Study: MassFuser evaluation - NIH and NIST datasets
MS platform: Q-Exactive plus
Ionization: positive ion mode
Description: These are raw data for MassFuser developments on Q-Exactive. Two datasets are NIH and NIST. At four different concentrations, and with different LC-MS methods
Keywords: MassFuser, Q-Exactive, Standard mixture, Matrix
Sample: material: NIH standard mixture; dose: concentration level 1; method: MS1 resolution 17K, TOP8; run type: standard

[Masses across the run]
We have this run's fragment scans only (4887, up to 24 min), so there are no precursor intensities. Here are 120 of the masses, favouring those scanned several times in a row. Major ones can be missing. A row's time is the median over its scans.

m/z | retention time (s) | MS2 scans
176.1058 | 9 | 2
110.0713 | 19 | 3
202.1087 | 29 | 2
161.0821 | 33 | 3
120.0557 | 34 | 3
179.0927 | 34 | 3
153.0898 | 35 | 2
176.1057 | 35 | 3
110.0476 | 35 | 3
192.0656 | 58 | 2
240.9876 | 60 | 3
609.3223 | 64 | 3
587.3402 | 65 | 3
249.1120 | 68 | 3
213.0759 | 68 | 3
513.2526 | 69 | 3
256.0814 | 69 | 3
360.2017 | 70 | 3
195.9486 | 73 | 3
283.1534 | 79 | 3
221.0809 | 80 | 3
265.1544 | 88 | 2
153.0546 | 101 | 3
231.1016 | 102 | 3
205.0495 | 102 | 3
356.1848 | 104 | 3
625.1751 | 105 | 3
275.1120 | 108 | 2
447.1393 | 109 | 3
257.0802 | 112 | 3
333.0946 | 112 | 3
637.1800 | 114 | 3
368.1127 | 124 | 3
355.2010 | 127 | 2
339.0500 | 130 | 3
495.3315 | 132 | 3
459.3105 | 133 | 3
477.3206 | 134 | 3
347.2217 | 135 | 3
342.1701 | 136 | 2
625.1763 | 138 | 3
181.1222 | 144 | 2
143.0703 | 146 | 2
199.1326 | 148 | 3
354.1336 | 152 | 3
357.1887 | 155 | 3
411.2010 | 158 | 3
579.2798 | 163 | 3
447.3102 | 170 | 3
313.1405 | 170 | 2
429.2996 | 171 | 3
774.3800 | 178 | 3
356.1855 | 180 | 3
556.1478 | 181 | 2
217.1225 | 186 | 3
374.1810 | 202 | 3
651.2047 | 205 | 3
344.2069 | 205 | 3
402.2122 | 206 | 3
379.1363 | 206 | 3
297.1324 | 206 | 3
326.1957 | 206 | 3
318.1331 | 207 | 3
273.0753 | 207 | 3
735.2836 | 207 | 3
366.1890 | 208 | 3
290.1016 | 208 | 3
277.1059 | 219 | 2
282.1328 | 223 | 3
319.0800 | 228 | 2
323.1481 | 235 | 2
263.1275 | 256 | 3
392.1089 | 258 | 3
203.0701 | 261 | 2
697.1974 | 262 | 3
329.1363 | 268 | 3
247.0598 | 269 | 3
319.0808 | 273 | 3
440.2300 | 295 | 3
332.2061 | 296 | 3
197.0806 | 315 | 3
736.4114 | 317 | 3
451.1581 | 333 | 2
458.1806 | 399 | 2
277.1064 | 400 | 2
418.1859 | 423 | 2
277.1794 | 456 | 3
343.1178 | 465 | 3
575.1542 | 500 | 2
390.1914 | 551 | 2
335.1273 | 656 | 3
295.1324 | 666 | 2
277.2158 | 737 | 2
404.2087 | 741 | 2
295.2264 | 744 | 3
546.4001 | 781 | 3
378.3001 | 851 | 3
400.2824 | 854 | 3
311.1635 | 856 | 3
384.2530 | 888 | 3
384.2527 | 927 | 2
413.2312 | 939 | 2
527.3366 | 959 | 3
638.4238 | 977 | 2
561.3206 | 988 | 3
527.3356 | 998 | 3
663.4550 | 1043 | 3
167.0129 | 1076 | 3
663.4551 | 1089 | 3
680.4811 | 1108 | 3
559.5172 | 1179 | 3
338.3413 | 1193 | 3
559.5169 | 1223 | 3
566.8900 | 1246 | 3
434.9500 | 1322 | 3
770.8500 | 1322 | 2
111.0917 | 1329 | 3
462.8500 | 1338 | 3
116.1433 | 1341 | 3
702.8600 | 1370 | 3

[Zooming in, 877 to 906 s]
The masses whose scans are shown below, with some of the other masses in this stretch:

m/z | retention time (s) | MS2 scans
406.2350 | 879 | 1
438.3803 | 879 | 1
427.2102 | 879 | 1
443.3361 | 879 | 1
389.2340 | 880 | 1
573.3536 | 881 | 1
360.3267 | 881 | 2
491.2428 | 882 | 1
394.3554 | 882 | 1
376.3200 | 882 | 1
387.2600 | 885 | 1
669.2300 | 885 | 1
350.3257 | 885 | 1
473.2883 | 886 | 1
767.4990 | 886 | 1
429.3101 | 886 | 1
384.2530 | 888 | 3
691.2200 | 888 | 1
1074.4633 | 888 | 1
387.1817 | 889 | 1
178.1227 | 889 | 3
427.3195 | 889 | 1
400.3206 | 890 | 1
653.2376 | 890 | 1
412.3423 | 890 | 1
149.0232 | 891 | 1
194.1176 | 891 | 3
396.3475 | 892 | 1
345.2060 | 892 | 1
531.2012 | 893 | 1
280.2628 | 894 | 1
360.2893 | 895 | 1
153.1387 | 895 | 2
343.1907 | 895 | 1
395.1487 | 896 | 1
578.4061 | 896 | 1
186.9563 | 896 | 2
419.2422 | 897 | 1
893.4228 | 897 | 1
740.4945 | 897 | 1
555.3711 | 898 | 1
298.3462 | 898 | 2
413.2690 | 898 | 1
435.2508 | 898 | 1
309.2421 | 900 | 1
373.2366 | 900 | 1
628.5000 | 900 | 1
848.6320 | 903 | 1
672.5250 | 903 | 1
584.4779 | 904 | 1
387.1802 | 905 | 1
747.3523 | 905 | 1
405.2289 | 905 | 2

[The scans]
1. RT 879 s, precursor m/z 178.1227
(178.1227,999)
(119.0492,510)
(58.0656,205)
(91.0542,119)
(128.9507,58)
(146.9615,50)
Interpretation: Assigned product ions: 119.0492 C8H7O+, 91.0542 C7H7+, 58.0656 C3H8N+. The ion is C11H16NO+.
Chance of each structure for C11H16NO [M]+:
- (3-formylphenyl)methyl-trimethylazanium, C[N+](C)(C)Cc1cccc(C=O)c1 (34%)
- (2-formylphenyl)methyl-trimethylazanium, C[N+](C)(C)Cc1ccccc1C=O (27%)
- trimethyl(phenacyl)azanium, C[N+](C)(C)CC(=O)c1ccccc1 (16%)
- (4-formylphenyl)methyl-trimethylazanium, C[N+](C)(C)Cc1ccc(C=O)cc1 (4%)
- other (19%)

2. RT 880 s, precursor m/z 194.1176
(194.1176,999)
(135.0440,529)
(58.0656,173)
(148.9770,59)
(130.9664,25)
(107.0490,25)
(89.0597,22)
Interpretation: Neutral losses: C3H9N to 135.0440. Fragments: 135.0440 C8H7O2+, 107.0490 C7H7O+, 58.0656 C3H8N+. Tentatively (4-carboxyphenyl)methyl-trimethylazanium, C[N+](C)(C)Cc1ccc(C(=O)O)cc1 (C11H16NO2, [M]+).
Chance of each structure for C11H16NO2 [M]+:
- (4-carboxyphenyl)methyl-trimethylazanium, C[N+](C)(C)Cc1ccc(C(=O)O)cc1 (56%)
- (3-carboxyphenyl)methyl-trimethylazanium, C[N+](C)(C)Cc1cccc(C(=O)O)c1 (6%)
- other (38%)

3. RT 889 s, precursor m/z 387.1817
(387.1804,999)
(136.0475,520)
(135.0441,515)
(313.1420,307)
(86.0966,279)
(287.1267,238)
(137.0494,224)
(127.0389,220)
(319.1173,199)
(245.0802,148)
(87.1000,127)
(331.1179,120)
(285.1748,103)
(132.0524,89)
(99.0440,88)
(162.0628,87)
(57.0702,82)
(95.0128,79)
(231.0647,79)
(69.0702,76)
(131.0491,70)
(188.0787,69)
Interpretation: Neutral losses: C4H8 to 331.1179. By mass alone: 95.0128 C5H3O2+, 86.0966 C5H12N+, 69.0702 C5H9+, 57.0702 C4H9+. Formula: undetermined. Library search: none.

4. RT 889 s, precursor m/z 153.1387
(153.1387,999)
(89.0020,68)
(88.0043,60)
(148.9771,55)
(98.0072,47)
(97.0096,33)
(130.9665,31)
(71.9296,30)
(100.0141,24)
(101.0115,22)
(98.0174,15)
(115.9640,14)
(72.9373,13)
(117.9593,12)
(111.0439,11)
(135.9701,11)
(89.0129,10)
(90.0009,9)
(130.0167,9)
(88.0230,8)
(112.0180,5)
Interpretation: Ion formula probably C9H17N2+. Another ion of the same compound would help confirm this.

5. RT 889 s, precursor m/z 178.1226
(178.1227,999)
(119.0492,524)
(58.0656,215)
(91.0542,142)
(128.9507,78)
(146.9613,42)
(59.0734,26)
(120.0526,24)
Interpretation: Assigned product ions: 119.0492 C8H7O+, 58.0656 C3H8N+. The ion is C11H16NO+.
Chance of each structure for C11H16NO [M]+:
- (3-formylphenyl)methyl-trimethylazanium, C[N+](C)(C)Cc1cccc(C=O)c1 (34%)
- (2-formylphenyl)methyl-trimethylazanium, C[N+](C)(C)Cc1ccccc1C=O (27%)
- trimethyl(phenacyl)azanium, C[N+](C)(C)CC(=O)c1ccccc1 (16%)
- (4-formylphenyl)methyl-trimethylazanium, C[N+](C)(C)Cc1ccc(C=O)cc1 (4%)
- other (19%)

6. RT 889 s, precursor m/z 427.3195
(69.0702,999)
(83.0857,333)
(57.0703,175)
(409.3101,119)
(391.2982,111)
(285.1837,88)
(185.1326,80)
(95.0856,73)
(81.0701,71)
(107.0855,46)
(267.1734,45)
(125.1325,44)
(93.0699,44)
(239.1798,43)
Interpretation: Peaks explained: 83.0857 C6H11+, 69.0702 C5H9+. The ion is C28H43O3+.

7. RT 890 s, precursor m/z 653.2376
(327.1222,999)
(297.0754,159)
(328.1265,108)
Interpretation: Fragment formulas: 327.1222 C19H19O5+, 297.0754 C17H13O5+. Ion formula probably C38H37O10+.

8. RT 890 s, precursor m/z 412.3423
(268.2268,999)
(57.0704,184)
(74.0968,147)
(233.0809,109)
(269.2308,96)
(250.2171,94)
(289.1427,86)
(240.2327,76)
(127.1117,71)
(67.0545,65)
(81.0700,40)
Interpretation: Peaks explained: 268.2268 C16H30NO2+, 250.2171 C16H28NO+, 74.0968 C4H12N+, 57.0704 C4H9+. The ion is C24H46NO4+.

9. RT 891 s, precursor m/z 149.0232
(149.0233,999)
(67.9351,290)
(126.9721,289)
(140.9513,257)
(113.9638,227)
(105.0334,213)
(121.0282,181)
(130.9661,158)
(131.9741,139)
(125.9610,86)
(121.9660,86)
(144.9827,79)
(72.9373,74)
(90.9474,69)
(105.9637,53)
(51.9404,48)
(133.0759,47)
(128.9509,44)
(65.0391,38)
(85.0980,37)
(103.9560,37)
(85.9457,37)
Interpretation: Reads as inorganic or metal-containing ion.

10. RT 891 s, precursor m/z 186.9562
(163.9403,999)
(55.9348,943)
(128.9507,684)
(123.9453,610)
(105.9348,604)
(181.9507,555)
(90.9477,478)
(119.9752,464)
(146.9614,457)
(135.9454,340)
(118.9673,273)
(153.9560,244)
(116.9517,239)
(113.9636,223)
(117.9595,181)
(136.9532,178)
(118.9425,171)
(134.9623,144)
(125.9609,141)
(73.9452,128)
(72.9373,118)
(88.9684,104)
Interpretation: Reads as inorganic or metal-containing ion.

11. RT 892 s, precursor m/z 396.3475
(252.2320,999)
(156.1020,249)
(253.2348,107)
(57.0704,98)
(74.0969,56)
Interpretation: Fragments: 252.2320 C16H30NO+, 156.1020 C8H14NO2+, 74.0969 C4H12N+, 57.0704 C4H9+. The ion is C24H46NO3+.

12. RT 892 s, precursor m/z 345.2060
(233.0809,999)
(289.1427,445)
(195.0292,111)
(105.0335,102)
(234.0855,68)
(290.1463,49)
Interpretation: Neutral losses: C4H8 to 289.1427. Assigned product ions: 289.1427 C17H21O4+, 233.0809 C13H13O4+. Likely formula C21H28O4 ([M+H]+, ion C21H29O4+).

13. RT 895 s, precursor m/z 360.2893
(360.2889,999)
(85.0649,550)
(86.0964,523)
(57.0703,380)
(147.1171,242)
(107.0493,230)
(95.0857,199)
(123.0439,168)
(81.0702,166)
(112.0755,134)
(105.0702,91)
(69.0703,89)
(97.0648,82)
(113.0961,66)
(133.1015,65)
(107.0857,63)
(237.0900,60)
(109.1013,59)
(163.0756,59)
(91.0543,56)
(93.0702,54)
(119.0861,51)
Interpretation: Fragment formulas: 86.0964 C5H12N+, 85.0649 C5H9O+, 57.0703 C4H9+. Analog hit: FA 20:3;O2 amide of piperidine | [M+H-H2O]+ | delta -28.0313 | -C2H4. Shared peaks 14, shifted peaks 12. Ion formula C23H38NO2+. The formula is firmer than the structure.

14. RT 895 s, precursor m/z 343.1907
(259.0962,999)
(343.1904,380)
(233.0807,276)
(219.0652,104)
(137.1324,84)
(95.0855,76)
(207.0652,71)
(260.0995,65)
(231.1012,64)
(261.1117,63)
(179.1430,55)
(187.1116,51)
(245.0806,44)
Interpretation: Assigned ions: 259.0962 C15H15O4+, 233.0807 C13H13O4+, 219.0652 C12H11O4+. Likely formula C21H26O4 ([M+H]+, ion C21H27O4+).
Chance of each structure for C21H26O4 [M+H]+:
- COc1cc(C)c2c3c(c(=O)oc2c1)C(C)(CCC=C(C)C)C(C)O3 (in silico) (18%)
- C=CC(C)(CCC=C(C)C)c1c(OC)cc(OC)c2ccc(=O)oc12 (in silico) (3%)
- other (79%)

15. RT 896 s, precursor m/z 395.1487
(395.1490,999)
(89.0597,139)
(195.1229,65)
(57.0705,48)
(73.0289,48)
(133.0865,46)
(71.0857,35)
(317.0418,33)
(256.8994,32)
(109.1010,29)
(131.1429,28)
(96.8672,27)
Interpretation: Fragment formulas: 109.1010 C8H13+, 73.0289 C3H5O2+, 71.0857 C5H11+, 57.0705 C4H9+. Formula only (level 4): ion C23H23O6+; adduct uncertain.

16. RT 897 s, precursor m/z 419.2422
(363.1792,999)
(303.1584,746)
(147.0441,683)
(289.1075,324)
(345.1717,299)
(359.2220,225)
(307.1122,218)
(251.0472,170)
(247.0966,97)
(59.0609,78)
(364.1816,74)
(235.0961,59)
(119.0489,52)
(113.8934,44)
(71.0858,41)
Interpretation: Fragment formulas: 363.1792 C20H27O6+, 303.1584 C18H23O4+, 289.1075 C16H17O5+, 147.0441 C9H7O2+. Likely formula C24H34O6 ([M+H]+, ion C24H35O6+). Likely class: Benzopyrans.

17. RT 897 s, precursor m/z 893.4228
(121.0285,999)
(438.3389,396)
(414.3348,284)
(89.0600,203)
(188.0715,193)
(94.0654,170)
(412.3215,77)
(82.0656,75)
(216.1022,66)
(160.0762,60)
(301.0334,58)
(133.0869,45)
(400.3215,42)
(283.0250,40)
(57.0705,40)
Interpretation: By mass alone: 94.0654 C6H8N+, 89.0600 C4H9O2+, 82.0656 C5H8N+. Formula: undetermined. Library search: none.

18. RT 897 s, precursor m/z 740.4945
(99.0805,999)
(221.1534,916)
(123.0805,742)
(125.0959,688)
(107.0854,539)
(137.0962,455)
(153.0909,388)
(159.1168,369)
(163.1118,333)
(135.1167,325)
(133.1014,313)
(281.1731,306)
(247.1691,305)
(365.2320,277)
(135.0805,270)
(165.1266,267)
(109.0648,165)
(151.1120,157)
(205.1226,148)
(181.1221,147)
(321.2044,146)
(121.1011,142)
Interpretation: Fragments: 221.1534 C14H21O2+, 137.0962 C9H13O+, 125.0959 C8H13O+, 123.0805 C8H11O+, 107.0854 C8H11+, 99.0805 C6H11O+. Ion formula probably C40H70NO11+.
Chance of each structure for C40H66O11 [M+NH4]+:
- Antibiotic X 14931A, CC(=CC(C)C1OC2(CCC(C)(C3CCC(C)C4(OC(C5OC(O)(CO)C(C)CC5C)CC4C)O3)O2)CC(O)C1C)C(=O)C(C)CC(C)C(=O)O (11%)
- other (89%)

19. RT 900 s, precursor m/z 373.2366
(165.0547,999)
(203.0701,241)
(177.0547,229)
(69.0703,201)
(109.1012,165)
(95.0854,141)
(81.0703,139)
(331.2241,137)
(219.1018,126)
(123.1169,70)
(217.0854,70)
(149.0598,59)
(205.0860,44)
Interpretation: Fragments: 203.0701 C12H11O3+, 177.0547 C10H9O3+, 165.0547 C9H9O3+. The ion is C23H33O4+.
Chance of each structure for C23H32O4 [M+H]+:
- LL-Z1272.Episilon, CC(=CCc1c(O)cc(C)c(C=O)c1O)CCC1(C)C(C)CCC(=O)C1C (17%)
- Ilicicolinal G, CC(C)=CCCC(C)=CCCC1(C)Oc2cc(C)c(C=O)c(O)c2CC1O (10%)
- C=C(CCC=C(C)CCC=C(C)C)C(O)Cc1c(O)cc(C)c(C=O)c1O (7%)
- CC(C)=CCCC(C)=CCCC1(C)Oc2c(C=O)c(C)cc(O)c2CC1O (in silico) (7%)
- CC(C)=CCCC(C)=CCCC(C)(O)C1Cc2c(cc(C)c(C=O)c2O)O1 (in silico) (3%)
- other (56%)

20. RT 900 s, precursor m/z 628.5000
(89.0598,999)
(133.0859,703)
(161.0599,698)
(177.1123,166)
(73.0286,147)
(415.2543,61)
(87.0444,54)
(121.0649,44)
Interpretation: Assigned product ions: 415.2543 C18H39O10+, 177.1123 C8H17O4+, 161.0599 C10H9O2+, 133.0859 C6H13O3+, 89.0598 C4H9O2+, 73.0286 C3H5O2+. [M+NH4]+ of C32H66O10; a weak lead is CCCCCCCCCCCCCCOCCOCCOCCOCCOCCOCCOCCOCCOCCO or something close to it.

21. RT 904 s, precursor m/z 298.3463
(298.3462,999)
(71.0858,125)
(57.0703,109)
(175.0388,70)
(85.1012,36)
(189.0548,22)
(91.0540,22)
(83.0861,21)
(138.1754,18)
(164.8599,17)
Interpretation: Fragments: 85.1012 C6H13+, 83.0861 C6H11+, 71.0858 C5H11+, 57.0703 C4H9+. The ion is C20H44N+.

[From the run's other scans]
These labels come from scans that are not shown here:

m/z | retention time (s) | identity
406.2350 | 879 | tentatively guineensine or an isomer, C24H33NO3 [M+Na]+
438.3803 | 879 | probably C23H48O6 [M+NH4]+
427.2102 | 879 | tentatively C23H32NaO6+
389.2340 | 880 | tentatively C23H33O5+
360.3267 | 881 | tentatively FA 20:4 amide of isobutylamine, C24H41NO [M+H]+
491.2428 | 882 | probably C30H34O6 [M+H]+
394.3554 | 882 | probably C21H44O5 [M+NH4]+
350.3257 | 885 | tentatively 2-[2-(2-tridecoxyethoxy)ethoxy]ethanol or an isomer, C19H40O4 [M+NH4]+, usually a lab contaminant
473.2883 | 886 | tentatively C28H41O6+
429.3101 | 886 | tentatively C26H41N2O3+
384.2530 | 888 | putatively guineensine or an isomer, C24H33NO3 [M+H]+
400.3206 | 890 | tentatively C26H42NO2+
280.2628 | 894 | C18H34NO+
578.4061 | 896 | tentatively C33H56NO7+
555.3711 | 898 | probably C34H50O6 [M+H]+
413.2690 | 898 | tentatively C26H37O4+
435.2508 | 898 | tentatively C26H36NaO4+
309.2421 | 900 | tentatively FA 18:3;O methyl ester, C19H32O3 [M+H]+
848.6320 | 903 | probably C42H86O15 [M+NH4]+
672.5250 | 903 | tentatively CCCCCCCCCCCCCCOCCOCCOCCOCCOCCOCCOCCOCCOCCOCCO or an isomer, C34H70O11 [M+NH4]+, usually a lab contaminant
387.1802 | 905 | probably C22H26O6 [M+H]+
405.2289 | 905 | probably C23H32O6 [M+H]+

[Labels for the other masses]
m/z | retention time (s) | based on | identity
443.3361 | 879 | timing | probably [M+Na]+ of the molecule that gives 438.3803 (C23H48O6)
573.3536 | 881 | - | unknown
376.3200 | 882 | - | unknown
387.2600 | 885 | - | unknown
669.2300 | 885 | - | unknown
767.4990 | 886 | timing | probably [2M+H]+ of the molecule that gives 384.2530 (putatively guineensine or an isomer)
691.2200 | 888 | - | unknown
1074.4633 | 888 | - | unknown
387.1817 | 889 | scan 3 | unknown
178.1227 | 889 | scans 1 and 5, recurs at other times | C11H16NO+ (perhaps background, or a peak's tail)
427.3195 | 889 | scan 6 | C28H43O3+
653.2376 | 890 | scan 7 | tentatively C38H37O10+
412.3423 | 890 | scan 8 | C24H46NO4+
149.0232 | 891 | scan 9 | probably an inorganic or metal-containing ion
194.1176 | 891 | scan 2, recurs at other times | tentatively (4-carboxyphenyl)methyl-trimethylazanium, C11H16NO2 [M]+, usually a lab contaminant (perhaps background, or a peak's tail)
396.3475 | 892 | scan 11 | C24H46NO3+
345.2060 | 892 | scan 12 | probably C21H28O4 [M+H]+
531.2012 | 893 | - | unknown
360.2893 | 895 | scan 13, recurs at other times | C23H38NO2+ (perhaps background, or a peak's tail)
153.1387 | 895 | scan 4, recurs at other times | tentatively C9H17N2+ (perhaps background, or a peak's tail)
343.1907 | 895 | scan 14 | probably C21H26O4 [M+H]+
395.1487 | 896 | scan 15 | C23H23O6+
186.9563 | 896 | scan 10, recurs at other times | probably an inorganic or metal-containing ion (perhaps background, or a peak's tail)
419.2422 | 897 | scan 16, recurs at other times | probably C24H34O6 [M+H]+ (perhaps background, or a peak's tail)
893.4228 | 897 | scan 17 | unknown
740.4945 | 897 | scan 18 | tentatively C40H70NO11+
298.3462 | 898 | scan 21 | C20H44N+
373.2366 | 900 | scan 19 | C23H33O4+
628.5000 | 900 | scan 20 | tentatively CCCCCCCCCCCCCCOCCOCCOCCOCCOCCOCCOCCOCCOCCO or an isomer, C32H66O10 [M+NH4]+, usually a lab contaminant
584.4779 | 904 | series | probably an ethoxylated polymer, one of a series with steps of C2H4O
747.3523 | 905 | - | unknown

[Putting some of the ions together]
- At 879 s, 2 masses probably come from one molecule, C23H48O6: 438.3803 [M+NH4]+ and 443.3361 [M+Na]+.
- At 888 s, 2 masses probably come from one molecule, putatively guineensine or an isomer (C24H33NO3): 384.2530 [M+H]+ and 767.4990 [2M+H]+.